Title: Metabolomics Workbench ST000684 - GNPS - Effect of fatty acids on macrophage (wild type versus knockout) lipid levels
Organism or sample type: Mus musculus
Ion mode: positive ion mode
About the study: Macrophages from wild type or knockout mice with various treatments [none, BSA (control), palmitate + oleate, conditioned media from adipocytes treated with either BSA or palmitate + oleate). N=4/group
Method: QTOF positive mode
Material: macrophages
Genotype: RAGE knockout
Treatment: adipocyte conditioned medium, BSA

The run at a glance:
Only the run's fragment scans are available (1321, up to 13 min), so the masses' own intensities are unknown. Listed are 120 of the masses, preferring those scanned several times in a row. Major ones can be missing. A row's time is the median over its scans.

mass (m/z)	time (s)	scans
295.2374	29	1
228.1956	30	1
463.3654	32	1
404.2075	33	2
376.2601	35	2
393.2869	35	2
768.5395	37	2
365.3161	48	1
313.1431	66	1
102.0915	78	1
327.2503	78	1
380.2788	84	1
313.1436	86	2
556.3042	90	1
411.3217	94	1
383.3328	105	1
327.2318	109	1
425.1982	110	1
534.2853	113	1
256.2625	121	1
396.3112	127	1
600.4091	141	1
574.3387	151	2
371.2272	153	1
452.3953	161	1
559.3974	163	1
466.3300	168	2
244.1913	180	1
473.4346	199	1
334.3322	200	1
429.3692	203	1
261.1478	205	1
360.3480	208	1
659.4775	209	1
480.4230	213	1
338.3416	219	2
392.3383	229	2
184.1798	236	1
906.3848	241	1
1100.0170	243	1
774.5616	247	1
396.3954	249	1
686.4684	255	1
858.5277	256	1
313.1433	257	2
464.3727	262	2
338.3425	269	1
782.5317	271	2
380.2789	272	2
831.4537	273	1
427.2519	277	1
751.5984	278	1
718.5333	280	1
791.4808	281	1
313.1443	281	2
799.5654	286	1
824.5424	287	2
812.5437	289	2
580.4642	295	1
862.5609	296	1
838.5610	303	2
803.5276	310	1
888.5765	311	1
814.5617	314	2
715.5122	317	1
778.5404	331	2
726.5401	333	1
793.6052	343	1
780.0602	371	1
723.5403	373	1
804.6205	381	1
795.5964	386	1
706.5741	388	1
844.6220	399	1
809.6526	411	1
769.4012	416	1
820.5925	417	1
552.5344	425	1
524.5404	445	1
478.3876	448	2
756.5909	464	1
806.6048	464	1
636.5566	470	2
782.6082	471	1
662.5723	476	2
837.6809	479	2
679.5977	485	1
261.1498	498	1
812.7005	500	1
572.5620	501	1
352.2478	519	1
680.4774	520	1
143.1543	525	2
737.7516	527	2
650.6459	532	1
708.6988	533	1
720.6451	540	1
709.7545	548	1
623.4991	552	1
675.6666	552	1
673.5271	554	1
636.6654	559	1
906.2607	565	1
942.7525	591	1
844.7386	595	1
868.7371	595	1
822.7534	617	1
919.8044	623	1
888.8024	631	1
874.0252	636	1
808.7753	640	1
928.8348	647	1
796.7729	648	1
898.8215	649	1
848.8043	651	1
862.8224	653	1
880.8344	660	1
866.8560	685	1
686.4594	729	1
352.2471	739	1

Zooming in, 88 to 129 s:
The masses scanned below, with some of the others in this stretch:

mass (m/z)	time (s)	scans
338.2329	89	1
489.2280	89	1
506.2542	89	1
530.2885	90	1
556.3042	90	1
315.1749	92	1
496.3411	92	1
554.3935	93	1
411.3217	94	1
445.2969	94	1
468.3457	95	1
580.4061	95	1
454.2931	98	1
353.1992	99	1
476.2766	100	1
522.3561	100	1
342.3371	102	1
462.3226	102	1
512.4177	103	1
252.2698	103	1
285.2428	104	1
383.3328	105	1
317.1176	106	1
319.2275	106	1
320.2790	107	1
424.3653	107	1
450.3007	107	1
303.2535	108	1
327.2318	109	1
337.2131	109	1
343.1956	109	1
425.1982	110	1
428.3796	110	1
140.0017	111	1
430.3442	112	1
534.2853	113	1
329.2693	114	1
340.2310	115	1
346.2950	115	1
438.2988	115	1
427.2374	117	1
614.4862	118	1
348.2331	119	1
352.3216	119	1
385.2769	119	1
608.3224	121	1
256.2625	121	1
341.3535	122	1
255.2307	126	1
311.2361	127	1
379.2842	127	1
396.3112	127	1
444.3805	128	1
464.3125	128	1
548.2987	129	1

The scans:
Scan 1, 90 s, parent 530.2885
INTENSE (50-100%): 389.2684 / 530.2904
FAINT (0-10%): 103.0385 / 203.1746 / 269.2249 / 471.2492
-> Composition C26H45NO8P+; not identified further. Likely class: Glycerophospholipids.
Peak formulas, by exact mass: m/z 269.2249 C20H29+; m/z 389.2684 C24H37O4+; m/z 471.2492 C24H40O7P+; m/z 530.2904 precursor

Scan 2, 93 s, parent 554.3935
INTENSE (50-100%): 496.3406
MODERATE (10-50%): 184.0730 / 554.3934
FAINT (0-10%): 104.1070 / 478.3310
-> Ranked ion formulas (unconfirmed): C33H52N3O4+, score 0.09. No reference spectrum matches.

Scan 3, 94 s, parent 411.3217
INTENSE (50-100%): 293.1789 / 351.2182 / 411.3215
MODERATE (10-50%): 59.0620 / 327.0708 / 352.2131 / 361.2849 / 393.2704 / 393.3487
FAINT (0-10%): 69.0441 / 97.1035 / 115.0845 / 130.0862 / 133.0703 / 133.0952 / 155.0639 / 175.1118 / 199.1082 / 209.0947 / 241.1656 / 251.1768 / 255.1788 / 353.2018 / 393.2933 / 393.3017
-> Ion formula probably C23H43N2O4+. This ion alone may not settle the call.

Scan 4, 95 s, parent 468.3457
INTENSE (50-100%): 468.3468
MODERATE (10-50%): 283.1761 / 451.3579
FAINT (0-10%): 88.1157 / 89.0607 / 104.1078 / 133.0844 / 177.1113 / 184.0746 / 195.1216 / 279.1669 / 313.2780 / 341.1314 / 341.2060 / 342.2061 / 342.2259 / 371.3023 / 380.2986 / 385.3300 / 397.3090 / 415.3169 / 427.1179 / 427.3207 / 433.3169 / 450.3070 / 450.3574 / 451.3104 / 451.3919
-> Low-mass fragments fit 104.1078 C5H14NO+, 89.0607 C4H9O2+. Possible markers: 104.1078 (choline). No formula scored well. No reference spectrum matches.

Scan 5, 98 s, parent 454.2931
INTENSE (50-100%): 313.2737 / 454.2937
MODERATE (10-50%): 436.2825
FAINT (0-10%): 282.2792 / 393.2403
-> Fragments are those of a lysophosphatidylethanolamine. Mass fits LPE 16:0, C21H44NO7P, as [M+H]+.
Peak formulas, by exact mass: m/z 282.2792 C18H36NO+; m/z 313.2737 C19H37O3+; m/z 393.2403 C19H38O6P+; m/z 436.2825 C21H43NO6P+; m/z 454.2937 precursor

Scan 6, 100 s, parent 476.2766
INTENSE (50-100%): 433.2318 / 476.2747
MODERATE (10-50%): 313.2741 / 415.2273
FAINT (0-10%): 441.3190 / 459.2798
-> Elutes with scan 5, and together they fit one molecule, C21H44NO7P, as [M+H]+ there and [M+Na]+ here. C21H44NO7P, seen as [M+Na]+: LPE 16:0. The spectrum gives chain length, not branching or attachment site.
Peak formulas, by exact mass: m/z 313.2741 C19H37O3+; m/z 433.2318 C19H39NaO7P+; m/z 476.2747 precursor

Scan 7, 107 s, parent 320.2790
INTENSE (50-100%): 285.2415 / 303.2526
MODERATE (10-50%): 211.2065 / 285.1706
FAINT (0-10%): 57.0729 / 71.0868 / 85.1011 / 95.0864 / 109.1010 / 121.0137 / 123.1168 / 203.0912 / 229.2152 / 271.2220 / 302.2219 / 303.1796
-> Likely the lipid MG 14:0 (C17H34O4, [M+NH4]+).
Peak formulas, by exact mass: m/z 95.0864 C7H11+; m/z 211.2065 C14H27O+; m/z 229.2152 C14H29O2+; m/z 285.2415 C17H33O3+; m/z 303.2526 C17H35O4+

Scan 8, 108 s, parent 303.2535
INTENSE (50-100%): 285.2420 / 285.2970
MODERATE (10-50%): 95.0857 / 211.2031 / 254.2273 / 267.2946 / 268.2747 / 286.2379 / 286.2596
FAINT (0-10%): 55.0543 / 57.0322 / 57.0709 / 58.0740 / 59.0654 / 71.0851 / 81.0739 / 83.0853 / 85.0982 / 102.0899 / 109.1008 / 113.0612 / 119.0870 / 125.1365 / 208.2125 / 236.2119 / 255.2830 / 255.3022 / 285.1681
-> Elutes with scan 7, and the two masses fit one molecule, C17H34O4, as [M+NH4]+ there and [M+H]+ here. Likely the lipid MG 14:0 (C17H34O4, [M+H]+).

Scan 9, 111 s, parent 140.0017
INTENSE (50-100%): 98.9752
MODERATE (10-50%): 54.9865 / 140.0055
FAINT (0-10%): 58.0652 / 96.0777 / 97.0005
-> Likely inorganic or metal-containing ion.

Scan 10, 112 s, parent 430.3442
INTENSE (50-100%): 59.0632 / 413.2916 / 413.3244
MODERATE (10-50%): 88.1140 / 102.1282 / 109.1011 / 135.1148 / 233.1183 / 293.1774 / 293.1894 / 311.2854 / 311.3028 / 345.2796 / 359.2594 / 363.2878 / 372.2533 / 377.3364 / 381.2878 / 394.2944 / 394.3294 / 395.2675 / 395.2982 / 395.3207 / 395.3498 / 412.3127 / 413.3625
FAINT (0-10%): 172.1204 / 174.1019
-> Low-mass fragments fit 109.1011 C8H13+, 102.1282 C6H16N+. No formula scored well. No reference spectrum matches.

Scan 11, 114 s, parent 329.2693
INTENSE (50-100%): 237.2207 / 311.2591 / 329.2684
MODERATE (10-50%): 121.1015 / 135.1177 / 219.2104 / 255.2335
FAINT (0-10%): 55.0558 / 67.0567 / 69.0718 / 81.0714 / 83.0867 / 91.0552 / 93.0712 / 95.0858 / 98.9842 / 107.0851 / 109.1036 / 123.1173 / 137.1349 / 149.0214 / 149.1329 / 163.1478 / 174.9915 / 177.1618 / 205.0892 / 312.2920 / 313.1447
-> Composition C19H37O4+; not identified further. Likely class: Glycerolipids.
Peak formulas, by exact mass: m/z 91.0552 C7H7+; m/z 95.0858 C7H11+; m/z 107.0851 C8H11+; m/z 121.1015 C9H13+; m/z 123.1173 C9H15+; m/z 135.1177 C10H15+; m/z 149.1329 C11H17+; m/z 163.1478 C12H19+; m/z 219.2104 C16H27+; m/z 237.2207 C16H29O+; m/z 255.2335 C16H31O2+; m/z 311.2591 C19H35O3+; m/z 329.2684 precursor

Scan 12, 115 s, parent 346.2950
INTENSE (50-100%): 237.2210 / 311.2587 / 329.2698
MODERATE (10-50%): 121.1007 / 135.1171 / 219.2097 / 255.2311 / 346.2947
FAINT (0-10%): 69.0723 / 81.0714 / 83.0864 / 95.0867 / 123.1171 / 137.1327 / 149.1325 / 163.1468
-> C19H40NO4+; most likely C19H36O4 as [M+NH4]+. No structure assigned.
Peak formulas, by exact mass: m/z 121.1007 C9H13+; m/z 135.1171 C10H15+; m/z 149.1325 C11H17+; m/z 219.2097 C16H27+; m/z 237.2210 C16H29O+; m/z 255.2311 C16H31O2+; m/z 311.2587 C19H35O3+; m/z 329.2698 C19H37O4+; m/z 346.2947 precursor

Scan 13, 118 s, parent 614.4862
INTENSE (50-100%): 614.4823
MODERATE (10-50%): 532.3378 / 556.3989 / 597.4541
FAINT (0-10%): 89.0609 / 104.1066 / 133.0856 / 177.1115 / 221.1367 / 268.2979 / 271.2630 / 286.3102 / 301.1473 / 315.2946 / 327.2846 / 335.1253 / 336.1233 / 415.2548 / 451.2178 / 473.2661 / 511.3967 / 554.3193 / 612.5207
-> C31H68NO10+; most likely C31H64O10 as [M+NH4]+. No structure assigned.

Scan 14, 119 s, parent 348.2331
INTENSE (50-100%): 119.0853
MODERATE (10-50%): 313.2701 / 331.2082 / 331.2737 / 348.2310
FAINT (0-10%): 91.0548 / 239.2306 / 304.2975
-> Ranked ion formulas (unconfirmed): C24H30NO+, score 0.78. The first would be C24H29NO as [M+H]+. Assuming C24H30NO+: peaks explained: 119.0853 C9H11+, 91.0548 C7H7+. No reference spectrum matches.

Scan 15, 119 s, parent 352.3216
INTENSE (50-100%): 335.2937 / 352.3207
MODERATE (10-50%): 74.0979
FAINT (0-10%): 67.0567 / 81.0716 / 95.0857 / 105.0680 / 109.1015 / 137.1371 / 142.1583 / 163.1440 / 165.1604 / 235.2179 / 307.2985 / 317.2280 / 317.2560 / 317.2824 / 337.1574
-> Composition C22H42NO2+; not identified further. This scan alone may not settle the call.
Peak formulas, by exact mass: m/z 95.0857 C7H11+; m/z 109.1015 C8H13+; m/z 307.2985 C21H39O+; m/z 317.2824 C22H37O+; m/z 335.2937 C22H39O2+; m/z 352.3207 precursor

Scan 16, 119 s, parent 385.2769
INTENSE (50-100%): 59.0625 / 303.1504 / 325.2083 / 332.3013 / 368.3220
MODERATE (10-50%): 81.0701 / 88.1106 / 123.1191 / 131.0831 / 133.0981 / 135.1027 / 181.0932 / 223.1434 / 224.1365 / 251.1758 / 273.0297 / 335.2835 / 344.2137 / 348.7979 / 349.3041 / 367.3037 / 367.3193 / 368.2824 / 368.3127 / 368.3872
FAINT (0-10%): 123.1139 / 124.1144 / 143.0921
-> Low-mass fragments fit 143.0921 C5H11N4O+, 81.0701 C6H9+. No formula scored well. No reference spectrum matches.

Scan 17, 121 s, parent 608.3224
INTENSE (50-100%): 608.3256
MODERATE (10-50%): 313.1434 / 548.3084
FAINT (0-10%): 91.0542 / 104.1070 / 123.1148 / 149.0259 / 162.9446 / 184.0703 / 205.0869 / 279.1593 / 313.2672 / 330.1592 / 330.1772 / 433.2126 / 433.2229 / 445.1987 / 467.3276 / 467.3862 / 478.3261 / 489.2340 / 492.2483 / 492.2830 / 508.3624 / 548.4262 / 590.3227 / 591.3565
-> Low-mass fragments fit 104.1070 C5H14NO+, 91.0542 C7H7+. No formula scored well. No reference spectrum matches.

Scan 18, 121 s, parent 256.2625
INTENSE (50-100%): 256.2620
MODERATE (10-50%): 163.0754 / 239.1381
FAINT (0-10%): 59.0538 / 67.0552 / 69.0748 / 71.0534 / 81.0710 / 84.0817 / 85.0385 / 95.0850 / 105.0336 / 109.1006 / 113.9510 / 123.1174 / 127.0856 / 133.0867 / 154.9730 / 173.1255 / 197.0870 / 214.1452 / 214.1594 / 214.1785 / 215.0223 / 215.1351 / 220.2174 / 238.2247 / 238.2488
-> Low-mass fragments fit 84.0817 C5H10N+. No formula scored well. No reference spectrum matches.

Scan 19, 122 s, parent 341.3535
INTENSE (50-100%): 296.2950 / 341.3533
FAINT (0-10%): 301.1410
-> C21H45N2O+; most likely C21H44N2O as [M+H]+. No structure assigned.
Peak formulas, by exact mass: m/z 296.2950 C19H38NO+; m/z 341.3533 precursor
Possible structures for C21H44N2O [M+H]+ (probability): N-[3-(dimethylamino)propyl]hexadecanamide, CCCCCCCCCCCCCCCC(=O)NCCCN(C)C: 0.46; not listed: 0.54

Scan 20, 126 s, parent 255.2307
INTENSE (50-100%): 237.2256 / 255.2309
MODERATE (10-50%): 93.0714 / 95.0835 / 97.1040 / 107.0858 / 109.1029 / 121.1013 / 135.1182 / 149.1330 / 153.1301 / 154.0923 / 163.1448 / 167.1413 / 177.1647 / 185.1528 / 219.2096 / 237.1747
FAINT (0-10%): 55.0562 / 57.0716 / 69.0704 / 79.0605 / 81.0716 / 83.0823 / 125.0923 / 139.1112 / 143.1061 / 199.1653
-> Composition C16H31O2+; not identified further.

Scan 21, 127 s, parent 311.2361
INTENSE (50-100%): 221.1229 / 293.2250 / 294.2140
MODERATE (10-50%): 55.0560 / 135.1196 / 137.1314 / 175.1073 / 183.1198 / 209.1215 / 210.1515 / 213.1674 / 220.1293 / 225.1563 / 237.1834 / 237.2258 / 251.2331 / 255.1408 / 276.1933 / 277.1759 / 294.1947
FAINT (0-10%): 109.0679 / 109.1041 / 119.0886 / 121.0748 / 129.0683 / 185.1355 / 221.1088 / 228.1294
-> Ion formula probably C22H31O+.

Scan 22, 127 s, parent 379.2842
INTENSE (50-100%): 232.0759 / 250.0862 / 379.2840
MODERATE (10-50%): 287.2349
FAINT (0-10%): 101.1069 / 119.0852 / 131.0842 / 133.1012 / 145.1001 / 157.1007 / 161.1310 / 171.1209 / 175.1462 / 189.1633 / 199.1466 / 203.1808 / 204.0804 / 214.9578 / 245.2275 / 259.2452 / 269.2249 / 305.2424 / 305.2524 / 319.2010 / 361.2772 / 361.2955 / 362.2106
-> Composition C23H39O4+; not identified further. This scan alone may not settle the call.

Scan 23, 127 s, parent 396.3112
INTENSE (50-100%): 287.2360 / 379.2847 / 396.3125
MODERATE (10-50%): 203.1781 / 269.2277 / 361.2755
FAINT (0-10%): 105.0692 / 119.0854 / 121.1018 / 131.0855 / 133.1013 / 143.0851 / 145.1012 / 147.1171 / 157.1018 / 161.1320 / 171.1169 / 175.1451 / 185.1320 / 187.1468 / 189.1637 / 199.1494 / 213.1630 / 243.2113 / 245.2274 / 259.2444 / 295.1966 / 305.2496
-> A weak lead: MG 20:4, C23H38O4, [M+NH4]+.
Peak formulas, by exact mass: m/z 119.0854 C9H11+; m/z 121.1018 C9H13+; m/z 131.0855 C10H11+; m/z 133.1013 C10H13+; m/z 143.0851 C11H11+; m/z 145.1012 C11H13+; m/z 147.1171 C11H15+; m/z 157.1018 C12H13+; m/z 161.1320 C12H17+; m/z 171.1169 C13H15+; m/z 185.1320 C14H17+; m/z 189.1637 C14H21+; m/z 199.1494 C15H19+; m/z 203.1781 C15H23+; m/z 213.1630 C16H21+; m/z 245.2274 C18H29+; m/z 269.2277 C20H29+; m/z 287.2360 C20H31O+; m/z 361.2755 C23H37O3+; m/z 379.2847 C23H39O4+; m/z 396.3125 precursor

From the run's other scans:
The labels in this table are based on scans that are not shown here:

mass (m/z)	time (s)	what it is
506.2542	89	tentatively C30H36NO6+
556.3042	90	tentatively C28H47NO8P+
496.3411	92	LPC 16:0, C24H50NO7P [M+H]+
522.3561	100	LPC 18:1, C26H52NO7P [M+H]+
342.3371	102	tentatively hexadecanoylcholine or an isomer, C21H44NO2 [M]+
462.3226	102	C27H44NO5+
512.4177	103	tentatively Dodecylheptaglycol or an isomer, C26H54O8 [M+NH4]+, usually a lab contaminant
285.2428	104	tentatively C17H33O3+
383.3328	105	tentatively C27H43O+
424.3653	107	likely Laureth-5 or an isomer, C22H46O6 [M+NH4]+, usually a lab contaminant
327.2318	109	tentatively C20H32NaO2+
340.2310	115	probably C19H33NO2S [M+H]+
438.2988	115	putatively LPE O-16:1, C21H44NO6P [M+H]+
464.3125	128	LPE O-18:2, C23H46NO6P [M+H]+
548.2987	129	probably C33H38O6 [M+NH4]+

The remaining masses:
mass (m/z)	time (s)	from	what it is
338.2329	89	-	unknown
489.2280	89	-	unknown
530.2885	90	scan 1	C26H45NO8P+
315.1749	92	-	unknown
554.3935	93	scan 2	unknown
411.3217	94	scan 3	tentatively C23H43N2O4+
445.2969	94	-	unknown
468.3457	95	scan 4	unknown
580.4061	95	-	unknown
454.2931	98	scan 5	LPE 16:0, C21H44NO7P [M+H]+
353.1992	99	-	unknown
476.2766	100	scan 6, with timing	probably [M+Na]+ of the molecule that gives 454.2931 (LPE 16:0)
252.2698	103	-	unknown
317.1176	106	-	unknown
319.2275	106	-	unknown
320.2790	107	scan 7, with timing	probably [M+NH4]+ of the molecule that gives 303.2535 (likely MG 14:0)
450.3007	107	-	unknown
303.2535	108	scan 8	likely MG 14:0, C17H34O4 [M+H]+
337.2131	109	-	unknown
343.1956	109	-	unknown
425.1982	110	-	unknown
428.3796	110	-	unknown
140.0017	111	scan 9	probably an inorganic or metal-containing ion
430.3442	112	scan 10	unknown
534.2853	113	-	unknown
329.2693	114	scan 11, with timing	probably [M+H]+ of the molecule that gives 346.2950 (C19H36O4)
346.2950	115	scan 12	probably C19H36O4 [M+NH4]+
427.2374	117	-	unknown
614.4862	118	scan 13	probably C31H64O10 [M+NH4]+
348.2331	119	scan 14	unknown
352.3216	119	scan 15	probably C22H42NO2+
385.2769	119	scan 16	unknown
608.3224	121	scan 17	unknown
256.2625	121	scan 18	unknown
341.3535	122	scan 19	probably C21H44N2O [M+H]+
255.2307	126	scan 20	probably C16H31O2+
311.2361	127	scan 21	tentatively C22H31O+
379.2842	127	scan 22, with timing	probably [M+H]+ of the molecule that gives 396.3112 (tentatively MG 20:4)
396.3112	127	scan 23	tentatively MG 20:4, C23H38O4 [M+NH4]+
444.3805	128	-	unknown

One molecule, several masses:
- At 98 s, 2 masses probably come from one molecule, LPE 16:0 (C21H44NO7P): 454.2931 [M+H]+ and 476.2766 [M+Na]+.
- At 108 s, 2 masses probably come from one molecule, likely MG 14:0 (C17H34O4): 303.2535 [M+H]+ and 320.2790 [M+NH4]+.
- At 115 s, 2 masses probably come from one molecule, C19H36O4: 346.2950 [M+NH4]+ and 329.2693 [M+H]+.
- At 127 s, 2 masses probably come from one molecule, tentatively MG 20:4 (C23H38O4): 396.3112 [M+NH4]+ and 379.2842 [M+H]+.